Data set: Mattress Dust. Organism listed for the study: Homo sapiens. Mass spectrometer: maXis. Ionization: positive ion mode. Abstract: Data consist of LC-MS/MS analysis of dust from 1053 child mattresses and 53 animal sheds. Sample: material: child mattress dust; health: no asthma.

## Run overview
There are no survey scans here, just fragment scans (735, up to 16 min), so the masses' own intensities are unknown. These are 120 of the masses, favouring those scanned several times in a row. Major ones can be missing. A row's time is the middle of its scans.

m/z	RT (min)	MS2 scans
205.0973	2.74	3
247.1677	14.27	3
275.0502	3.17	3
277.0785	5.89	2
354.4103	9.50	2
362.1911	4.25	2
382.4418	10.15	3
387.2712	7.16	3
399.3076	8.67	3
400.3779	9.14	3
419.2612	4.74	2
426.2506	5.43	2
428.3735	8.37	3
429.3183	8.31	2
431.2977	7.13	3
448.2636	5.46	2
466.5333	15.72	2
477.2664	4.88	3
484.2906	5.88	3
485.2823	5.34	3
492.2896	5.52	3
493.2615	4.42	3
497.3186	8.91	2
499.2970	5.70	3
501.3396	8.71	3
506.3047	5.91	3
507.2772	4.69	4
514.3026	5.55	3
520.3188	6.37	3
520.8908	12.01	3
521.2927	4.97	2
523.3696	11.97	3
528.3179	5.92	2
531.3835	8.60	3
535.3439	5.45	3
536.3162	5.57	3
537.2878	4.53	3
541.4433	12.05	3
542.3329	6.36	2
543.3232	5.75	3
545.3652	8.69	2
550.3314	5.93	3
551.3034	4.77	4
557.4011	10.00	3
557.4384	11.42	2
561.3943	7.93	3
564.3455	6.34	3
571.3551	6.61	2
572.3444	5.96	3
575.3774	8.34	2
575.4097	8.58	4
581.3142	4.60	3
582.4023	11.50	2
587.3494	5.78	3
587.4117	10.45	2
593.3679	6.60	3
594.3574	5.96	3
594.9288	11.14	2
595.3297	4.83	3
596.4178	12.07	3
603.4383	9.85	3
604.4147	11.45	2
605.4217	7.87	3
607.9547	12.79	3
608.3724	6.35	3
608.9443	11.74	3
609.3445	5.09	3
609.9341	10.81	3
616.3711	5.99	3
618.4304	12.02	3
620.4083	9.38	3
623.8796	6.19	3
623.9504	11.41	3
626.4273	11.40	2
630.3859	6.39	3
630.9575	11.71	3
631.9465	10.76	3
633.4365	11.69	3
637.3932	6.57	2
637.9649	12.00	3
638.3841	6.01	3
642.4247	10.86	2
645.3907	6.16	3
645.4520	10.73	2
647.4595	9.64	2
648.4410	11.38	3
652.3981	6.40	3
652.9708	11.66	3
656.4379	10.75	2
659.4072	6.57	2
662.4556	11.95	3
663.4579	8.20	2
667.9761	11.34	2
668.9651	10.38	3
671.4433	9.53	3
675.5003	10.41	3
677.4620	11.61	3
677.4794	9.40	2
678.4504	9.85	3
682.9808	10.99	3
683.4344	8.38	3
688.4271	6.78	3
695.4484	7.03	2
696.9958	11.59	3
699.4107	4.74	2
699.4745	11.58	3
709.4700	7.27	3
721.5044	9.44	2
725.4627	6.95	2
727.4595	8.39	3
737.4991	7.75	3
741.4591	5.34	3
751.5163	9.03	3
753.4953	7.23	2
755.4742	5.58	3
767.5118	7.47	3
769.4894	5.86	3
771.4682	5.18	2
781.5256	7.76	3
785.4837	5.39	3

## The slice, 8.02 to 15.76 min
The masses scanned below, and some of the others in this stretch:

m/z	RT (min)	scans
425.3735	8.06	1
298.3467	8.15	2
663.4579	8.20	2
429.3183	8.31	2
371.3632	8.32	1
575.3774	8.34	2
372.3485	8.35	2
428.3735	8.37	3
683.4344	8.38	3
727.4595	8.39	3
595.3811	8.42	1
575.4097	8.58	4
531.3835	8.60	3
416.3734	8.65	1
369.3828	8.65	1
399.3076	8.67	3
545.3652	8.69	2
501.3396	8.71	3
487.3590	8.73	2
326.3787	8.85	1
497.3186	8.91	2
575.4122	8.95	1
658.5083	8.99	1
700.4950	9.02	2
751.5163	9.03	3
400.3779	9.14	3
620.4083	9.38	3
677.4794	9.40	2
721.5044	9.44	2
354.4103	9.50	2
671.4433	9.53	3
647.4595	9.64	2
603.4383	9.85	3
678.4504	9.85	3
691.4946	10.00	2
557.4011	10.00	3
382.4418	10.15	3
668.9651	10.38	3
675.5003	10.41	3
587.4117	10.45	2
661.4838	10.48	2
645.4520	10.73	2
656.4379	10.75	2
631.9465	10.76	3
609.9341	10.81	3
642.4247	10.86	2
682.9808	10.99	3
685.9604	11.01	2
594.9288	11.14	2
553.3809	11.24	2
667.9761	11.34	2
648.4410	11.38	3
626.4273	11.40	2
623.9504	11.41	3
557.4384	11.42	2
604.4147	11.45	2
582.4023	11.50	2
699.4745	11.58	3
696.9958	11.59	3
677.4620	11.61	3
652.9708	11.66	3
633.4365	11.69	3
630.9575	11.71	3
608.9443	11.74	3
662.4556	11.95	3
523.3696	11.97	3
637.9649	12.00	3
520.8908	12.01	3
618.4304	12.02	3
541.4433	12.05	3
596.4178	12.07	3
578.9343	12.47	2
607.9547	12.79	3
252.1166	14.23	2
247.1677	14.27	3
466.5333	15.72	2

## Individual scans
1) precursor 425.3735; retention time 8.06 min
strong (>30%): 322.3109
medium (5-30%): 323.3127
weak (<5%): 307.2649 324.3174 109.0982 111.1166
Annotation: [M+H]+ of C25H48N2O3; a weak lead is CCCCCCCCC=CCCCCCCCC(=O)NCCC[N+](C)(C)CC(=O)[O-] or something close to it.
Assigned peaks: 322.3109 C21H40NO+; 307.2649 C20H35O2+

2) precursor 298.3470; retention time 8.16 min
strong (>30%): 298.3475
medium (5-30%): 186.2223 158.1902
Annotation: The ion is C20H44N+.
Assigned peaks: 298.3475 C20H44N+ precursor; 186.2223 C12H28N+; 158.1902 C10H24N+

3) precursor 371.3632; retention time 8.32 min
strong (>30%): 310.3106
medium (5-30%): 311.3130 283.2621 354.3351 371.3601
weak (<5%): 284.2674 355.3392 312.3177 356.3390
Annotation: Ion C22H47N2O2+, likely [M+H]+ of C22H46N2O2; structure open.
Assigned peaks: 371.3601 C22H47N2O2+ precursor; 354.3351 C22H44NO2+ (NH3 lost); 310.3106 C20H40NO+ (C2H7NO lost); 283.2621 C18H35O2+ (C4H12N2 lost)

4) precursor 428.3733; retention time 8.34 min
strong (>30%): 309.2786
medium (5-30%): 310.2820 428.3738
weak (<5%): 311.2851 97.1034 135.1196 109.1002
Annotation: [M]+ of C25H50NO4; a weak lead is CCCCCCCCC=CCCCCCCCC(=O)OCC[N+](C)(CCO)CCO or something close to it.
Assigned peaks: 428.3738 C25H50NO4+ precursor; 309.2786 C20H37O2+

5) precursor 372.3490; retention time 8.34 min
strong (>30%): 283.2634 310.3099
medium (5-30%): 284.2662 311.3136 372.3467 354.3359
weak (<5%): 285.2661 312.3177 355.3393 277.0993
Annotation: Ion C22H46NO3+, likely [M+H]+ of C22H45NO3; structure open.
Assigned peaks: 372.3467 C22H46NO3+ precursor; 354.3359 C22H44NO2+ (H2O lost); 310.3099 C20H40NO+ (C2H6O2 lost); 283.2634 C18H35O2+ (C4H11NO lost)
Chance of each structure for C22H46NO3 [M]+: 2-hexadecanoyloxyethyl-(2-hydroxyethyl)-dimethylazanium, CCCCCCCCCCCCCCCC(=O)OCC[N+](C)(C)CCO (0.11); other (0.89)

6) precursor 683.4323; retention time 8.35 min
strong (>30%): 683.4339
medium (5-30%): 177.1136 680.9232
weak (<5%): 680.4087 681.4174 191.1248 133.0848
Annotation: Tentative composition C37H63O11+. A better scan would help confirm this.

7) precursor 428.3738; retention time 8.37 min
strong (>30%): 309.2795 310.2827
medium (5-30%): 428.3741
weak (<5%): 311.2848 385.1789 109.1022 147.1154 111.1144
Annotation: [M]+ of C25H50NO4; a weak lead is CCCCCCCCC=CCCCCCCCC(=O)OCC[N+](C)(CCO)CCO or something close to it.
Assigned peaks: 428.3741 C25H50NO4+ precursor; 309.2795 C20H37O2+

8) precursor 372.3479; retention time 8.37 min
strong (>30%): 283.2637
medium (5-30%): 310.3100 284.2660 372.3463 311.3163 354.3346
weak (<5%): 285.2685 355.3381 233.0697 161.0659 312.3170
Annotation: Ion C22H46NO3+, likely [M+H]+ of C22H45NO3; structure open.
Assigned peaks: 372.3463 C22H46NO3+ precursor; 354.3346 C22H44NO2+ (H2O lost); 310.3100 C20H40NO+ (C2H6O2 lost); 283.2637 C18H35O2+ (C4H11NO lost)
Chance of each structure for C22H46NO3 [M]+: 2-hexadecanoyloxyethyl-(2-hydroxyethyl)-dimethylazanium, CCCCCCCCCCCCCCCC(=O)OCC[N+](C)(C)CCO (0.11); other (0.89)

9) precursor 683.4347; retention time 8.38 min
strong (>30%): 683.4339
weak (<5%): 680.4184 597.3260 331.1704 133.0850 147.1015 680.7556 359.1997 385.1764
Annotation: Tentative composition C37H63O11+. A better scan would help confirm this.
Assigned peaks: 683.4339 C37H63O11+ precursor; 597.3260 C31H49O11+ (C6H14 lost); 359.1997 C25H27O2+; 331.1704 C23H23O2+; 147.1015 C7H15O3+

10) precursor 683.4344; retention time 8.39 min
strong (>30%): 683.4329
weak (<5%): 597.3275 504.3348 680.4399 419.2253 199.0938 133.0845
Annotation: [M+H]+ of C37H62O11, probably Dereplicator Identification - 26-deoxylaidlomycin, CCC(=O)OC(C(C)C(=O)O)C(C)C1OC2(CCC(C)(C3CCC(C)(C4OC(C5OC(C)(O)C(C)CC5C)CC4C)O3)O2)CC(O)C1C.
Assigned peaks: 683.4329 C37H63O11+ precursor; 597.3275 C31H49O11+ (C6H14 lost); 419.2253 C20H35O9+
Chance of each structure for C37H62O11 [M+H]+: Dereplicator Identification - 26-deoxylaidlomycin, CCC(=O)OC(C(C)C(=O)O)C(C)C1OC2(CCC(C)(C3CCC(C)(C4OC(C5OC(C)(O)C(C)CC5C)CC4C)O3)O2)CC(O)C1C (0.80); other (0.20)

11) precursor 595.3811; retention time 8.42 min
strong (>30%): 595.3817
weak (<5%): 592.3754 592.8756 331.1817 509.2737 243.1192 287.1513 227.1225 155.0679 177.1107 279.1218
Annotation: Tentative composition C31H56NaO9+.
Assigned peaks: 595.3817 C31H56NaO9+ precursor; 509.2737 C25H42NaO9+ (C6H14 lost); 287.1513 C14H23O6+; 155.0679 C6H12NaO3+

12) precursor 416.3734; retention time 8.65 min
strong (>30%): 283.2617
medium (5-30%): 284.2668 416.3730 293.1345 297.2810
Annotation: Tentative composition C24H50NO4+.
Assigned peaks: 416.3730 C24H50NO4+ precursor; 297.2810 C19H37O2+; 283.2617 C18H35O2+

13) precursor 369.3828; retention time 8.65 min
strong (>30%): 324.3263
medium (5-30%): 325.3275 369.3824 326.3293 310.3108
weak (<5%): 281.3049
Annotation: Likely Stearamidopropyl dimethylamine, CCCCCCCCCCCCCCCCCC(=O)NCCCN(C)C or a close isomer (C23H48N2O, [M+H]+).
Assigned peaks: 369.3824 C23H49N2O+ precursor; 324.3263 C21H42NO+ (C2H7N lost); 310.3108 C20H40NO+ (C3H9N lost)

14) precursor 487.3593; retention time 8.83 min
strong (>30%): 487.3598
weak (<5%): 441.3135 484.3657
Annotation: Ion C25H52NaO7+, likely [M+Na]+ of C25H52O7; structure open. This ion alone may not settle the call.
Assigned peaks: 487.3598 C25H52NaO7+ precursor; 441.3135 C23H46NaO6+ (C2H6O lost)

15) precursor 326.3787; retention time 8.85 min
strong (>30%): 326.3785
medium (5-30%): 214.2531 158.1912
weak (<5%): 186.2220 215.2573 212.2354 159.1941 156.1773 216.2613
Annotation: Ion C22H48N+, likely [M]+ of C22H48N; structure open. Likely class: Organonitrogen compounds.
Assigned peaks: 326.3785 C22H48N+ precursor; 214.2531 C14H32N+; 212.2354 C14H30N+; 186.2220 C12H28N+; 158.1912 C10H24N+
Chance of each structure for C22H48N [M]+: dodecyl-dimethyl-octylazanium, CCCCCCCCCCCC[N+](C)(C)CCCCCCCC (0.34); other (0.66)

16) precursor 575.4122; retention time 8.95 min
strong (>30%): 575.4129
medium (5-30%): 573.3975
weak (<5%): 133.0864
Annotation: The ion is C29H60NaO9+. This ion alone may not settle the call.

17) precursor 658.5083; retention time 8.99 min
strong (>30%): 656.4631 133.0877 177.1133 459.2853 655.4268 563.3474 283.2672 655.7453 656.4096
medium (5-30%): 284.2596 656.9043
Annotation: Tentative composition C33H72NO11+.

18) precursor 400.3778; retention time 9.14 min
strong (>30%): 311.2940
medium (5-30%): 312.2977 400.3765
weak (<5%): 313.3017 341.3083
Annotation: [M]+ of C24H50NO3; a weak lead is 2-hydroxyethyl-dimethyl-(2-octadecanoyloxyethyl)azanium, CCCCCCCCCCCCCCCCCC(=O)OCC[N+](C)(C)CCO or something close to it.
Assigned peaks: 400.3765 C24H50NO3+ precursor; 311.2940 C20H39O2+ (C4H11NO lost)

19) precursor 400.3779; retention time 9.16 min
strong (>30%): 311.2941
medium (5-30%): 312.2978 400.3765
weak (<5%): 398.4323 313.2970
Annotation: [M]+ of C24H50NO3; a weak lead is 2-hydroxyethyl-dimethyl-(2-octadecanoyloxyethyl)azanium, CCCCCCCCCCCCCCCCCC(=O)OCC[N+](C)(C)CCO or something close to it.
Assigned peaks: 400.3765 C24H50NO3+ precursor; 311.2941 C20H39O2+ (C4H11NO lost)

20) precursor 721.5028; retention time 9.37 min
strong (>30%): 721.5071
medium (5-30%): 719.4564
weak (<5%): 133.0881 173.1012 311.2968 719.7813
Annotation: Tentative composition C36H74NaO12+. This ion alone may not settle the call.

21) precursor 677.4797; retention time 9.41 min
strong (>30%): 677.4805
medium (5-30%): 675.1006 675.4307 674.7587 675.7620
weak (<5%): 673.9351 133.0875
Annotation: The ion is C34H70NaO11+. This ion alone may not settle the call.

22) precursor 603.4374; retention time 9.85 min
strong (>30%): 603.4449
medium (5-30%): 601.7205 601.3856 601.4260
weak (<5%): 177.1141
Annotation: Tentative composition C31H64NaO9+. A better scan would help confirm this.

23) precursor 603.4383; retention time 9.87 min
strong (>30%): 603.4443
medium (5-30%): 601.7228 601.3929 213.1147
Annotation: Tentative composition C31H64NaO9+. A better scan would help confirm this.

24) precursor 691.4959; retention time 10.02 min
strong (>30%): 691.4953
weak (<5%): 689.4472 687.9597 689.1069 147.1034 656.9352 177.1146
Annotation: Tentative composition C35H72NaO11+. A better scan would help confirm this.

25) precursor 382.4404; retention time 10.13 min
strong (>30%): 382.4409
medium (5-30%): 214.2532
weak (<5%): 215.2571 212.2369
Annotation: [M]+ of C26H56N; a weak lead is Didodecyl-dimethylammonium, CCCCCCCCCCCC[N+](C)(C)CCCCCCCCCCCC or something close to it.
Assigned peaks: 382.4409 C26H56N+ precursor; 214.2532 C14H32N+; 212.2369 C14H30N+
Chance of each structure for C26H56N [M]+: Didodecyl-dimethylammonium, CCCCCCCCCCCC[N+](C)(C)CCCCCCCCCCCC (0.46); other (0.54)

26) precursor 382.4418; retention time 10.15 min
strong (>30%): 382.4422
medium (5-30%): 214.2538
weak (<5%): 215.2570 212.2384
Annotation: [M]+ of C26H56N; a weak lead is Didodecyl-dimethylammonium, CCCCCCCCCCCC[N+](C)(C)CCCCCCCCCCCC or something close to it.
Assigned peaks: 382.4422 C26H56N+ precursor; 214.2538 C14H32N+; 212.2384 C14H30N+
Chance of each structure for C26H56N [M]+: Didodecyl-dimethylammonium, CCCCCCCCCCCC[N+](C)(C)CCCCCCCCCCCC (0.46); other (0.54)

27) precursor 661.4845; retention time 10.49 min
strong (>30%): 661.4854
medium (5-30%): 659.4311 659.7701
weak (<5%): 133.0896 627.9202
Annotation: The ion is C34H70NaO10+. This ion alone may not settle the call.

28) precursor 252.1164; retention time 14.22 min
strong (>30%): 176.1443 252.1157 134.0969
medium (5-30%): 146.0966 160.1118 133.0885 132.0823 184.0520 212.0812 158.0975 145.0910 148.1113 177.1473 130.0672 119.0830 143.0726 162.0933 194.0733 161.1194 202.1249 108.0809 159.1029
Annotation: Tentative formulas, best first: C12H18N3OS+, score 0.38. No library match.

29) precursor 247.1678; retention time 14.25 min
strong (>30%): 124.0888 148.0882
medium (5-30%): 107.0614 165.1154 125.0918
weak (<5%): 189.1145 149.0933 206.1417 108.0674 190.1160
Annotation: Tentative composition C12H19N6+. Some main peaks are unassigned, so the spectrum may be mixed.

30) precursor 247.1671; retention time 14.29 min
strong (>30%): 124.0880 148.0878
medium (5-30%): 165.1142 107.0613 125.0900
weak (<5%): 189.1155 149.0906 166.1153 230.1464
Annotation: Tentative composition C12H19N6+.
Assigned peaks: 189.1155 C10H13N4+ (C2H6N2 lost); 165.1142 C8H13N4+ (C4H6N2 lost); 148.0878 C8H10N3+ (C4H9N3 lost); 124.0880 C6H10N3+; 107.0613 C6H7N2+

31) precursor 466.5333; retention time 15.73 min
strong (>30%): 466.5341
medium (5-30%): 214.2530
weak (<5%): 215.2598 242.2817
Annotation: Ion C32H68N+, likely [M]+ of C32H68N; structure open. Likely class: Organonitrogen compounds.
Assigned peaks: 466.5341 C32H68N+ precursor; 242.2817 C16H36N+; 214.2530 C14H32N+
Chance of each structure for C32H68N [M]+: dodecyl-dimethyl-octadecylazanium, CCCCCCCCCCCCCCCCCC[N+](C)(C)CCCCCCCCCCCC (0.13); other (0.87)

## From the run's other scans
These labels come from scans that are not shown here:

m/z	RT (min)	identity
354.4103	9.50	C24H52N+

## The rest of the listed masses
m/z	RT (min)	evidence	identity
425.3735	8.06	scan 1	tentatively CCCCCCCCC=CCCCCCCCC(=O)NCCC[N+](C)(C)CC(=O)[O-] or an isomer, C25H48N2O3 [M+H]+, usually a lab contaminant
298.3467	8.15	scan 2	C20H44N+
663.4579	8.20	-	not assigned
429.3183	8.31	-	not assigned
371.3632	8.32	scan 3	probably C22H46N2O2 [M+H]+
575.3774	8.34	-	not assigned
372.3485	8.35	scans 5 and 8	probably C22H45NO3 [M+H]+
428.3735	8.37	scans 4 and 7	tentatively CCCCCCCCC=CCCCCCCCC(=O)OCC[N+](C)(CCO)CCO or an isomer, C25H50NO4 [M]+, usually a lab contaminant
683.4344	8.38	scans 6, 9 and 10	likely Dereplicator Identification - 26-deoxylaidlomycin, C37H62O11 [M+H]+
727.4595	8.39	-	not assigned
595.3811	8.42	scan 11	tentatively C31H56NaO9+
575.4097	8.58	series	probably a PEG-type polymer or detergent, one of a series with steps of C2H4O
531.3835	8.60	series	probably a PEG-type polymer or detergent, one of a series with steps of C2H4O
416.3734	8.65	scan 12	tentatively C24H50NO4+
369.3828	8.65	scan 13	likely Stearamidopropyl dimethylamine or an isomer, C23H48N2O [M+H]+, usually a lab contaminant
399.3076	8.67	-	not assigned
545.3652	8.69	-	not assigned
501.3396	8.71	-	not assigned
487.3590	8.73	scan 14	probably C25H52O7 [M+Na]+, in a PEG-type series, so probably a contaminant
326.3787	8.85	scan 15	probably C22H48N [M]+
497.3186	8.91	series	probably a PEG-type polymer or detergent, one of a series with steps of C2H4O
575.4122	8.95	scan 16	probably C29H60NaO9+, in a PEG-type series, so probably a contaminant
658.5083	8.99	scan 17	tentatively C33H72NO11+
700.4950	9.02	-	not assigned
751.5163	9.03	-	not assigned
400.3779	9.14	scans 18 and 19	tentatively 2-hydroxyethyl-dimethyl-(2-octadecanoyloxyethyl)azanium or an isomer, C24H50NO3 [M]+, usually a lab contaminant
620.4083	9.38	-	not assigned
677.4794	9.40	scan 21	probably C34H70NaO11+
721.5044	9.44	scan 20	tentatively C36H74NaO12+
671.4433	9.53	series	probably a PEG-type polymer or detergent, one of a series with steps of C2H4O
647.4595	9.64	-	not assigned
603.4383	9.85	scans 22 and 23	tentatively C31H64NaO9+
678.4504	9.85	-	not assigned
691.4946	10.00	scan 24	tentatively C35H72NaO11+
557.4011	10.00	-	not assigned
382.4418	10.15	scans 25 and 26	tentatively Didodecyl-dimethylammonium or an isomer, C26H56N [M]+, usually a lab contaminant
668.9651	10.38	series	probably a PEG-type polymer or detergent, one of a series with steps of C2H4O
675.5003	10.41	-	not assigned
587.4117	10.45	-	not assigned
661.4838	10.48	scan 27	probably C34H70NaO10+
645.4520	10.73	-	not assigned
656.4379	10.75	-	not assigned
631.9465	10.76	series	probably a PEG-type polymer or detergent, one of a series with steps of C2H4O
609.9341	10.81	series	probably a PEG-type polymer or detergent, one of a series with steps of C2H4O
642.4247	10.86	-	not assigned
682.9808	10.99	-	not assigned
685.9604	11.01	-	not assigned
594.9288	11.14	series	probably a PEG-type polymer or detergent, one of a series with steps of C2H4O
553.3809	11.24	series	probably a PEG-type polymer or detergent, one of a series with steps of C2H4O
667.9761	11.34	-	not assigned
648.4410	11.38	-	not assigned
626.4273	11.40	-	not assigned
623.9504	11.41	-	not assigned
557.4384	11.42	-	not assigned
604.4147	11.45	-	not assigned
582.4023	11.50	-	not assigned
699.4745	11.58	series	probably a PEG-type polymer or detergent, one of a series with steps of C2H4O
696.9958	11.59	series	probably a PEG-type polymer or detergent, one of a series with steps of C2H4O
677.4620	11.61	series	probably a PEG-type polymer or detergent, one of a series with steps of C2H4O
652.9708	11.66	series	probably a PEG-type polymer or detergent, one of a series with steps of C2H4O
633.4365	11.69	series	probably a PEG-type polymer or detergent, one of a series with steps of C2H4O
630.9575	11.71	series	probably a PEG-type polymer or detergent, one of a series with steps of C2H4O
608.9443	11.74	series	probably a PEG-type polymer or detergent, one of a series with steps of C2H4O
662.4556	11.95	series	probably a PEG-type polymer or detergent, one of a series with steps of C2H4O
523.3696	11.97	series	probably a PEG-type polymer or detergent, one of a series with steps of C2H4O
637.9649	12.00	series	probably a PEG-type polymer or detergent, one of a series with steps of C2H4O
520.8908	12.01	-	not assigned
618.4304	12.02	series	probably a PEG-type polymer or detergent, one of a series with steps of C2H4O
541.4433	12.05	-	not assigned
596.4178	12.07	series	probably a PEG-type polymer or detergent, one of a series with steps of C2H4O
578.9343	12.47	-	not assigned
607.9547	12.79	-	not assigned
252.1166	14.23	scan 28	not assigned
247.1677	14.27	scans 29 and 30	tentatively C12H19N6+ (the spectrum may be mixed)
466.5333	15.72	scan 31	probably C32H68N [M]+